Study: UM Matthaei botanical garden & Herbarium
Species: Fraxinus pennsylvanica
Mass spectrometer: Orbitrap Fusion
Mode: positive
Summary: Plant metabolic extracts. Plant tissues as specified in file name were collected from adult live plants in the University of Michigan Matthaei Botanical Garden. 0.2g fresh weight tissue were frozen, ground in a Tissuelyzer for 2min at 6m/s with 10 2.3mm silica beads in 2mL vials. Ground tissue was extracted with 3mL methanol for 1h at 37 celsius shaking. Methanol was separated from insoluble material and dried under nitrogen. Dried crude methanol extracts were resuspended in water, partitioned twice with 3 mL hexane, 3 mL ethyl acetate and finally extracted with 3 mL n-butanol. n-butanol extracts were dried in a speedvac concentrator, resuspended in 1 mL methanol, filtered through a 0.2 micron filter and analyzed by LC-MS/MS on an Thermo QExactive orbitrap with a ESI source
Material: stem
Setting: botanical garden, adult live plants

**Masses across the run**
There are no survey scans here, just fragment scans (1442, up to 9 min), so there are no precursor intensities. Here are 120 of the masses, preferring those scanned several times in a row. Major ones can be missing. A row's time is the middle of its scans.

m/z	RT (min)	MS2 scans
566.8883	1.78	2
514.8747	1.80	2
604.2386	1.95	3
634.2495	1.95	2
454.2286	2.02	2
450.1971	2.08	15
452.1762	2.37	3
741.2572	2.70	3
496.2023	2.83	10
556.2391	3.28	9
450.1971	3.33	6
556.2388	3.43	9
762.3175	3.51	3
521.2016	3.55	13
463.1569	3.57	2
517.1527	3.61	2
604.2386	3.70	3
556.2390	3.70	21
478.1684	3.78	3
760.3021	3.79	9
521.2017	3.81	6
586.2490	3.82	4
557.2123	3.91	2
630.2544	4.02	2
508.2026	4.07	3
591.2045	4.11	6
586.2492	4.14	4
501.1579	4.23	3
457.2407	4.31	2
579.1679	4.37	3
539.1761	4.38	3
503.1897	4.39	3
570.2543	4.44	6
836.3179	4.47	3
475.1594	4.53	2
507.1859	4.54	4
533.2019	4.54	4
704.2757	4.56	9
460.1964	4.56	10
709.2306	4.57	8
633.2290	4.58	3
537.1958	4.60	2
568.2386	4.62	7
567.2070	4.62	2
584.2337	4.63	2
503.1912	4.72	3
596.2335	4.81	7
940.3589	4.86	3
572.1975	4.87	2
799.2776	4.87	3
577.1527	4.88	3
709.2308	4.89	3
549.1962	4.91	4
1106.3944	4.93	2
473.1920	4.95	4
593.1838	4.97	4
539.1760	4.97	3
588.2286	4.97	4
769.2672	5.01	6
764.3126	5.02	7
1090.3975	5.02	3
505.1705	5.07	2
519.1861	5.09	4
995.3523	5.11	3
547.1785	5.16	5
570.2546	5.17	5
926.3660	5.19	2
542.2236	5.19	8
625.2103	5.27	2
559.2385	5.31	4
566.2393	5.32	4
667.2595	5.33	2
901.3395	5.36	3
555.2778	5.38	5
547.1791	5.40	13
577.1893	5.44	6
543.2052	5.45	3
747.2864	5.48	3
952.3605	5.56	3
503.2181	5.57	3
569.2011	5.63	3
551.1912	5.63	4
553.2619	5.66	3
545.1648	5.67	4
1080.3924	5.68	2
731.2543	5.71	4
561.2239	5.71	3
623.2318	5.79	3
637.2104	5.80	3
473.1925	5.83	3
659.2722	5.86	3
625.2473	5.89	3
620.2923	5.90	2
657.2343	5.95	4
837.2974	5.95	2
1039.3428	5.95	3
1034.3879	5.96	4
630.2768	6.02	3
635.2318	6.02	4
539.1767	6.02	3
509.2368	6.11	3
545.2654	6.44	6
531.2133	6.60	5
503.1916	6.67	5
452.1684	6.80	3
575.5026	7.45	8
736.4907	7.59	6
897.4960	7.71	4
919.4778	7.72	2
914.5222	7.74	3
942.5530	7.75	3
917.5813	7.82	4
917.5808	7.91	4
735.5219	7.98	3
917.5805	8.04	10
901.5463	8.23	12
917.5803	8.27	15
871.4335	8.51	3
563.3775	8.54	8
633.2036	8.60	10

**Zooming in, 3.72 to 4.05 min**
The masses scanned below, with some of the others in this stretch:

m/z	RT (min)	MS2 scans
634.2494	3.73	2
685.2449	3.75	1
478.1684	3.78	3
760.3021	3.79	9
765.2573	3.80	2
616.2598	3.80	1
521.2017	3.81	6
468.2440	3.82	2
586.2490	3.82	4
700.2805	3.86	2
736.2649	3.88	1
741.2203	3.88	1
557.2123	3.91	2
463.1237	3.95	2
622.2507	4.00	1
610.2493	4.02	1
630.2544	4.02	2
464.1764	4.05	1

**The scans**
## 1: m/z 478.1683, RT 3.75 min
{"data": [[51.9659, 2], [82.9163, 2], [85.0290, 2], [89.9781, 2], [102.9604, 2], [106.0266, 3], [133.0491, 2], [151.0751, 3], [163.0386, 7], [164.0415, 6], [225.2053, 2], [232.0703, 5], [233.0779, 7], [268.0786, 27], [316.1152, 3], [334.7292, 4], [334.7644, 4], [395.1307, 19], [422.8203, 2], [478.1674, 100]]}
Formula candidates: C21H29NNaO10+ 0.37.

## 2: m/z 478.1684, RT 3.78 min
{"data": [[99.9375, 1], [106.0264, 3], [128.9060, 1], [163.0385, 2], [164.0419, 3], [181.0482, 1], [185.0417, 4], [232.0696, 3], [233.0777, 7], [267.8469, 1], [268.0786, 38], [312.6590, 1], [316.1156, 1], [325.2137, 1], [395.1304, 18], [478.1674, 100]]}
Ion formula probably C21H29NNaO10+. This ion alone may not settle the call. (p = 0.54).
Annotated peaks: 478.1674 = C21H29NNaO10+ precursor | 395.1304 = C17H24NaO9+ (C4H5NO lost) | 268.0786 = C10H15NNaO6+ | 233.0777 = C11H14NaO4+ | 185.0417 = C6H10NaO5+ | 163.0385 = C9H7O3+ | 106.0264 = C4H5NNaO+

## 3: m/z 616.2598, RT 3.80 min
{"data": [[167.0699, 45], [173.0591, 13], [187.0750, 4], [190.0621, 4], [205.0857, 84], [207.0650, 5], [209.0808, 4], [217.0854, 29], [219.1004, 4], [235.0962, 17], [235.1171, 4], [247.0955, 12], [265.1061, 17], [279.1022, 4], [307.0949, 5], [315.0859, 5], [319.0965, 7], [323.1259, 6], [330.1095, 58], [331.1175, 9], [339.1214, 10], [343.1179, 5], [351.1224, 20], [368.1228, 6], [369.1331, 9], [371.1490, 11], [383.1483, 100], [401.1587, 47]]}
Likely formula C28H38O14 ([M+NH4]+, ion C28H42NO14+). (p = 0.98). Class: Lignan glycosides.
Annotated peaks: 331.1175 = C18H19O6+ | 330.1095 = C18H18O6+• | 319.0965 = C20H15O4+ | 315.0859 = C17H15O6+ | 265.1061 = C14H17O5+ | 247.0955 = C14H15O4+ | 235.1171 = C10H19O6+ | 235.0962 = C13H15O4+ | 217.0854 = C13H13O3+ | 207.0650 = C11H11O4+ | 205.0857 = C12H13O3+ | 187.0750 = C12H11O2+ | 173.0591 = C11H9O2+ | 167.0699 = C9H11O3+

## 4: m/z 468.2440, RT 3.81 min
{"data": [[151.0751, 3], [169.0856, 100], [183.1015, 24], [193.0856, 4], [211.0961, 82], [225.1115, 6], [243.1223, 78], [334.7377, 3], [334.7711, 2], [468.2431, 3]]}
Ion C20H38NO11+; neutral C20H34O11, RDBE 4; structure open.
Annotated peaks: 468.2431 = C20H38NO11+ precursor | 243.1223 = C12H19O5+ | 225.1115 = C12H17O4+ | 211.0961 = C11H15O4+ | 183.1015 = C10H15O3+ | 169.0856 = C9H13O3+

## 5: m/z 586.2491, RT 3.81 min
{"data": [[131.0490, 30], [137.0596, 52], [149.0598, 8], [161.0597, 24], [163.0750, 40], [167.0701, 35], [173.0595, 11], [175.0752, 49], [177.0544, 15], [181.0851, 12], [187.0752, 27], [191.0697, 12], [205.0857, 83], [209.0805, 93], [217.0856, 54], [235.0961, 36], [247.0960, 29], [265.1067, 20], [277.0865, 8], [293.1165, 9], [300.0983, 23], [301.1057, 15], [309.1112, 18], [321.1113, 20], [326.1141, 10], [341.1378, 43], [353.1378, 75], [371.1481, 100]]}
Likely formula C27H36O13 ([M+NH4]+, ion C27H40NO13+). (p = 0.97). Class: Lignan glycosides.
Annotated peaks: 321.1113 = C20H17O4+ | 309.1112 = C19H17O4+ | 301.1057 = C17H17O5+ | 300.0983 = C17H16O5+• | 293.1165 = C19H17O3+ | 277.0865 = C18H13O3+ | 265.1067 = C14H17O5+ | 247.0960 = C14H15O4+ | 235.0961 = C13H15O4+ | 217.0856 = C13H13O3+ | 209.0805 = C11H13O4+ | 205.0857 = C12H13O3+ | 191.0697 = C11H11O3+ | 187.0752 = C12H11O2+ | 181.0851 = C10H13O3+ | 177.0544 = C10H9O3+ | 175.0752 = C11H11O2+ | 173.0595 = C11H9O2+ | 167.0701 = C9H11O3+ | 163.0750 = C10H11O2+ | 161.0597 = C10H9O2+ | 149.0598 = C9H9O2+ | 137.0596 = C8H9O2+ | 131.0490 = C9H7O+

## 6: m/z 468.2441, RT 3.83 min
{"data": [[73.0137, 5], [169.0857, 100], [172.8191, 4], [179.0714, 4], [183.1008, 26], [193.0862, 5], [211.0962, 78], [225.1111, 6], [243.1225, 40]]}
Formula candidates: C20H38NO11+ 0.86. If right, neutral C20H34O11, [M+NH4]+. Assuming C20H38NO11+: fragments: 243.1225 C12H19O5+, 225.1111 C12H17O4+, 211.0962 C11H15O4+, 193.0862 C11H13O3+, 183.1008 C10H15O3+, 169.0857 C9H13O3+.

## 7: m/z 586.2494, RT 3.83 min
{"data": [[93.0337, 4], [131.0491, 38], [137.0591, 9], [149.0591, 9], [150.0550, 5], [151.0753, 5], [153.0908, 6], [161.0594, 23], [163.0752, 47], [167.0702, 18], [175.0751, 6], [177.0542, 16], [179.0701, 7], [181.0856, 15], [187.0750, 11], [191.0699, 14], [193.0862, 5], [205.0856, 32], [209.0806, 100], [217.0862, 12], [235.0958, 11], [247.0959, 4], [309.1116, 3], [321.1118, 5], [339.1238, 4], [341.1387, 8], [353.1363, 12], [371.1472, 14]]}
[M+NH4]+ of C27H36O13; a weak lead is COc1cc(C=CCO)ccc1OC(CO)C(OC1OC(CO)C(O)C(O)C1O)c1cc(OC)c(O)c(OC)c1 or something close to it. (p = 0.52).
Ranked candidates for C27H36O13 [M+NH4]+: COc1cc(C=CCO)ccc1OC(CO)C(OC1OC(CO)C(O)C(O)C1O)c1cc(OC)c(O)c(OC)c1: 15% | COc1cc(C=CCO)ccc1OC(CO)C(O)c1cc(OC)c(OC2OC(CO)C(O)C(O)C2O)c(OC)c1: 7% | Guaiacylglycerol beta-sinapyl ether 7-O-glucoside, COc1cc(C(OC2OC(CO)C(O)C(O)C2O)C(CO)Oc2c(OC)cc(C=CCO)cc2OC)ccc1O: 4% | Citrusin B, COc1cc(C(O)C(CO)Oc2c(OC)cc(C=CCO)cc2OC)ccc1OC1OC(CO)C(O)C(O)C1O: 3% | other: 71%
Annotated peaks: 321.1118 = C20H17O4+ | 235.0958 = C13H15O4+ | 217.0862 = C13H13O3+ | 209.0806 = C11H13O4+ | 205.0856 = C12H13O3+ | 193.0862 = C11H13O3+ | 191.0699 = C11H11O3+ | 187.0750 = C12H11O2+ | 181.0856 = C10H13O3+ | 179.0701 = C10H11O3+ | 177.0542 = C10H9O3+ | 175.0751 = C11H11O2+ | 167.0702 = C9H11O3+ | 163.0752 = C10H11O2+ | 161.0594 = C10H9O2+ | 153.0908 = C9H13O2+ | 151.0753 = C9H11O2+ | 150.0550 = C8H8NO2+ | 149.0591 = C9H9O2+ | 137.0591 = C8H9O2+ | 131.0491 = C9H7O+

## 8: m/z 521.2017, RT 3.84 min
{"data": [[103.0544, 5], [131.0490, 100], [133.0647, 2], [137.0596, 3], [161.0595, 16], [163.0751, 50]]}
The ion is C26H33O11+. (p = 1.00).
Annotated peaks: 163.0751 = C10H11O2+ | 161.0595 = C10H9O2+ | 131.0490 = C9H7O+ | 103.0544 = C8H7+

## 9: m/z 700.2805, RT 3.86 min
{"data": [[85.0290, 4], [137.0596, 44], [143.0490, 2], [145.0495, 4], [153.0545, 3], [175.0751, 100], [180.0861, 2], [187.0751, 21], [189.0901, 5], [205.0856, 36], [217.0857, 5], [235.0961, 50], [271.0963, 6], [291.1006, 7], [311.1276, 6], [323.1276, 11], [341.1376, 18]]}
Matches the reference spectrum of Pinoresinol diglucoside. Formula C32H42O16, ion [M+NH4]+, structure C1(O)C(O)C(CO)OC(Oc2ccc(C3OCC4C(c5ccc(OC6OC(CO)C(O)C(O)C6O)c(OC)c5)OCC34)cc2OC)C1O. Regioisomers cannot be ruled out by MS2.
Annotated peaks: 341.1376 = C20H21O5+ | 323.1276 = C20H19O4+ | 311.1276 = C19H19O4+ | 291.1006 = C19H15O3+ | 271.0963 = C16H15O4+ | 235.0961 = C13H15O4+ | 217.0857 = C13H13O3+ | 205.0856 = C12H13O3+ | 189.0901 = C12H13O2+ | 187.0751 = C12H11O2+ | 175.0751 = C11H11O2+ | 153.0545 = C8H9O3+ | 143.0490 = C10H7O+ | 137.0596 = C8H9O2+ | 85.0290 = C4H5O2+

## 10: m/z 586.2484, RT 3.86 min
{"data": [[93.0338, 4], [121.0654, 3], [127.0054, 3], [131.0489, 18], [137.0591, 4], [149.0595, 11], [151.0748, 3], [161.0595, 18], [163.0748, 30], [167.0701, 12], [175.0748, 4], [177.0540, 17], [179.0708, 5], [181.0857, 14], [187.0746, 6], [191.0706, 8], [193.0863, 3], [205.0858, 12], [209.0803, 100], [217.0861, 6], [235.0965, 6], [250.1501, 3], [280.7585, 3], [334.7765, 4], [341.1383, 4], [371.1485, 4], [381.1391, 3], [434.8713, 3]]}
[M+NH4]+ of C27H36O13; a weak lead is COc1cc(C=CCO)ccc1OC(CO)C(OC1OC(CO)C(O)C(O)C1O)c1cc(OC)c(O)c(OC)c1 or something close to it. (p = 0.52).
Ranked candidates for C27H36O13 [M+NH4]+: COc1cc(C=CCO)ccc1OC(CO)C(OC1OC(CO)C(O)C(O)C1O)c1cc(OC)c(O)c(OC)c1: 15% | COc1cc(C=CCO)ccc1OC(CO)C(O)c1cc(OC)c(OC2OC(CO)C(O)C(O)C2O)c(OC)c1: 7% | Guaiacylglycerol beta-sinapyl ether 7-O-glucoside, COc1cc(C(OC2OC(CO)C(O)C(O)C2O)C(CO)Oc2c(OC)cc(C=CCO)cc2OC)ccc1O: 4% | Citrusin B, COc1cc(C(O)C(CO)Oc2c(OC)cc(C=CCO)cc2OC)ccc1OC1OC(CO)C(O)C(O)C1O: 3% | other: 71%
Annotated peaks: 235.0965 = C13H15O4+ | 217.0861 = C13H13O3+ | 209.0803 = C11H13O4+ | 205.0858 = C12H13O3+ | 191.0706 = C11H11O3+ | 187.0746 = C12H11O2+ | 181.0857 = C10H13O3+ | 179.0708 = C10H11O3+ | 177.0540 = C10H9O3+ | 175.0748 = C11H11O2+ | 167.0701 = C9H11O3+ | 163.0748 = C10H11O2+ | 161.0595 = C10H9O2+ | 149.0595 = C9H9O2+ | 137.0591 = C8H9O2+ | 131.0489 = C9H7O+

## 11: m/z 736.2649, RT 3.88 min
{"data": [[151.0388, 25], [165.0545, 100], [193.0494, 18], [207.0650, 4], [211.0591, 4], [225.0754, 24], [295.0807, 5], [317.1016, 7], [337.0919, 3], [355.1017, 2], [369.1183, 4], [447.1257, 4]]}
Likely formula C31H42O19 ([M+NH4]+, ion C31H46NO19+). (p = 0.99).
Annotated peaks: 369.1183 = C17H21O9+ | 317.1016 = C17H17O6+ | 295.0807 = C14H15O7+ | 225.0754 = C11H13O5+ | 211.0591 = C10H11O5+ | 193.0494 = C10H9O4+ | 165.0545 = C9H9O3+ | 151.0388 = C8H7O3+

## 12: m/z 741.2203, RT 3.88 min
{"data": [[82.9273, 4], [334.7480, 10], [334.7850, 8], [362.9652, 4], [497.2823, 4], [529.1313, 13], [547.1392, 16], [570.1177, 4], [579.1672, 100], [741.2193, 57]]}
Comes out with scan 11, and together they fit one molecule, C31H42O19, as [M+NH4]+ there and [M+Na]+ here. The ion is then C31H42NaO19+.
Annotated peaks: 741.2193 = C31H42NaO19+ precursor | 579.1672 = C25H32NaO14+ | 529.1313 = C24H26NaO12+

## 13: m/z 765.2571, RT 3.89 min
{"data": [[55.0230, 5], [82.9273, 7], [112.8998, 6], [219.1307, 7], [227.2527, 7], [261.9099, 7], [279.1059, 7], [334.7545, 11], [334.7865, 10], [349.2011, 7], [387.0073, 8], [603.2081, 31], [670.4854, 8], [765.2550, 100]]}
[M+Na]+ of C34H46O18; a weak lead is Eleutheroside E, COc1cc(C2OCC3C(c4cc(OC)c(OC5OC(CO)C(O)C(O)C5O)c(OC)c4)OCC23)cc(OC)c1OC1OC(CO)C(O)C(O)C1O or something close to it.

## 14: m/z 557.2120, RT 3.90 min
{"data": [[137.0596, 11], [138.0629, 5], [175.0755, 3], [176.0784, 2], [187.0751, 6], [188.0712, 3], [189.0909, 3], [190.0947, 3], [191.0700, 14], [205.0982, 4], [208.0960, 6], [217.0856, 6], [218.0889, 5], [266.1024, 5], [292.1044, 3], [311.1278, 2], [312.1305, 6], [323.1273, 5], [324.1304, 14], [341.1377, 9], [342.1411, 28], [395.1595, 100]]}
Ion formula probably C28H33N2O10+. This scan alone may not settle the call. (p = 0.74).
Annotated peaks: 395.1595 = C22H23N2O5+ | 341.1377 = C20H21O5+ | 324.1304 = C15H20N2O6+• | 323.1273 = C20H19O4+ | 266.1024 = C13H16NO5+ | 217.0856 = C13H13O3+ | 208.0960 = C11H14NO3+ | 191.0700 = C11H11O3+ | 187.0751 = C12H11O2+ | 137.0596 = C8H9O2+

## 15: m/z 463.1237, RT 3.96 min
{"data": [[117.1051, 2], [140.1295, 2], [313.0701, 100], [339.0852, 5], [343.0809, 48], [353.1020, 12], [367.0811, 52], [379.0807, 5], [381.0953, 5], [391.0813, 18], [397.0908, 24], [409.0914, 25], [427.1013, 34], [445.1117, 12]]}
The ion is C22H23O11+. (p = 1.00). Class: Flavonoids.
Annotated peaks: 445.1117 = C22H21O10+ (H2O lost) | 427.1013 = C22H19O9+ (2 H2O lost) | 409.0914 = C22H17O8+ (3 H2O lost) | 397.0908 = C21H17O8+ | 391.0813 = C22H15O7+ | 381.0953 = C21H17O7+ | 379.0807 = C21H15O7+ | 367.0811 = C20H15O7+ | 353.1020 = C20H17O6+ | 343.0809 = C18H15O7+ | 339.0852 = C19H15O6+ | 313.0701 = C17H13O6+

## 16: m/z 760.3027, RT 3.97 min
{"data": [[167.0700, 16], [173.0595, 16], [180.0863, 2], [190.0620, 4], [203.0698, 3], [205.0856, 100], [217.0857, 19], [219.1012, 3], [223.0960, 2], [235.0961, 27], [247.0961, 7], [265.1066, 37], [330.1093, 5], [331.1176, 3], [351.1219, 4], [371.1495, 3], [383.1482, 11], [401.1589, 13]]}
Appears at about the same time as scan 13, and the two masses fit one molecule, C34H46O18, as [M+Na]+ there and [M+NH4]+ here. Putatively Eleutheroside E (C34H46O18, [M+NH4]+): C1(O)C(Oc2c(OC)cc(C3OCC4C(c5cc(OC)c(OC6OC(CO)C(O)C(O)C6O)c(OC)c5)OCC34)cc2OC)OC(CO)C(O)C1O Stereochemistry is not determined.
Annotated peaks: 401.1589 = C22H25O7+ | 383.1482 = C22H23O6+ | 371.1495 = C21H23O6+ | 351.1219 = C21H19O5+ | 331.1176 = C18H19O6+ | 265.1066 = C14H17O5+ | 247.0961 = C14H15O4+ | 235.0961 = C13H15O4+ | 219.1012 = C13H15O3+ | 217.0857 = C13H13O3+ | 205.0856 = C12H13O3+ | 203.0698 = C12H11O3+ | 173.0595 = C11H9O2+ | 167.0700 = C9H11O3+

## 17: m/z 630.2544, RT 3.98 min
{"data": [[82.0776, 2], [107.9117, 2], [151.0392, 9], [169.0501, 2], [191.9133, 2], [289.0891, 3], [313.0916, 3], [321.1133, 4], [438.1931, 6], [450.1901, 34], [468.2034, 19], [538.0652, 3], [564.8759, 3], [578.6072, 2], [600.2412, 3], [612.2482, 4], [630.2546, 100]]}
Ion formula probably C32H40NO12+. (p = 0.74).
Annotated peaks: 630.2546 = C32H40NO12+ precursor | 600.2412 = C31H38NO11+ (CH2O lost) | 450.1901 = C26H28NO6+ | 313.0916 = C14H17O8+ | 169.0501 = C8H9O4+ | 151.0392 = C8H7O3+

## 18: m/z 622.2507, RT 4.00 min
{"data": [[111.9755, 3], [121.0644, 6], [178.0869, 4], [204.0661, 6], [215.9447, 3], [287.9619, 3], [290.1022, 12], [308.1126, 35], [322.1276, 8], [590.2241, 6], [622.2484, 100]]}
Mass differences fit CH4O to 590.2241. By mass alone: 121.0644 C8H9O+.

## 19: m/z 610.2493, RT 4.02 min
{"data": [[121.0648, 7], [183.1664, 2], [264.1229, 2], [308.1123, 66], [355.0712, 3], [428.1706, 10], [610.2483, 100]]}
[M+H]+ of C29H39NO13; a weak lead is COC(=O)C1=COC(OC2OC(CO)C(O)C(O)(O)C2O)C(C=C2CCCC2)C1C=CC1=CC(C(=O)O)=CN(CCO)C1 or something close to it. (p = 0.60).
Annotated peaks: 610.2483 = C29H40NO13+ precursor | 428.1706 = C23H26NO7+ | 308.1123 = C15H18NO6+ | 121.0648 = C8H9O+

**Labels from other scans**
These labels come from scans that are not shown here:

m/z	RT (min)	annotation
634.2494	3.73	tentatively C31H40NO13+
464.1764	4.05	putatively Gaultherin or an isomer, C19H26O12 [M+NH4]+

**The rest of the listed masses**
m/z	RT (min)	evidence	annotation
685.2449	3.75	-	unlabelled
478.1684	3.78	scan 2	tentatively C21H29NNaO10+
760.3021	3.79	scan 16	putatively Eleutheroside E or an isomer, C34H46O18 [M+NH4]+
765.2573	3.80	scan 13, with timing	probably [M+Na]+ of the molecule that gives 760.3021 (putatively Eleutheroside E or an isomer)
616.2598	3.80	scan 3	probably C28H38O14 [M+NH4]+
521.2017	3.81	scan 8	C26H33O11+
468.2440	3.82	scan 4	C20H38NO11+
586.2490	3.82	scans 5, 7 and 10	tentatively COc1cc(C=CCO)ccc1OC(CO)C(OC1OC(CO)C(O)C(O)C1O)c1cc(OC)c(O)c(OC)c1 or an isomer, C27H36O13 [M+NH4]+
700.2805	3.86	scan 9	putatively Pinoresinol diglucoside or an isomer, C32H42O16 [M+NH4]+
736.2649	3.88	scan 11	probably C31H42O19 [M+NH4]+
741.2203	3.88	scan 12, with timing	probably [M+Na]+ of the molecule that gives 736.2649 (C31H42O19)
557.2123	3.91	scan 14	tentatively C28H33N2O10+
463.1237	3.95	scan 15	C22H23O11+
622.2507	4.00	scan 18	unlabelled
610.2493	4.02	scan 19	tentatively COC(=O)C1=COC(OC2OC(CO)C(O)C(O)(O)C2O)C(C=C2CCCC2)C1C=CC1=CC(C(=O)O)=CN(CCO)C1 or an isomer, C29H39NO13 [M+H]+
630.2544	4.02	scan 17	tentatively C32H40NO12+

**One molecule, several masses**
- At 3.79 min, 2 masses probably come from one molecule, putatively Eleutheroside E or an isomer (C34H46O18): 760.3021 [M+NH4]+ and 765.2573 [M+Na]+.
- At 3.88 min, 2 masses probably come from one molecule, C31H42O19: 736.2649 [M+NH4]+ and 741.2203 [M+Na]+.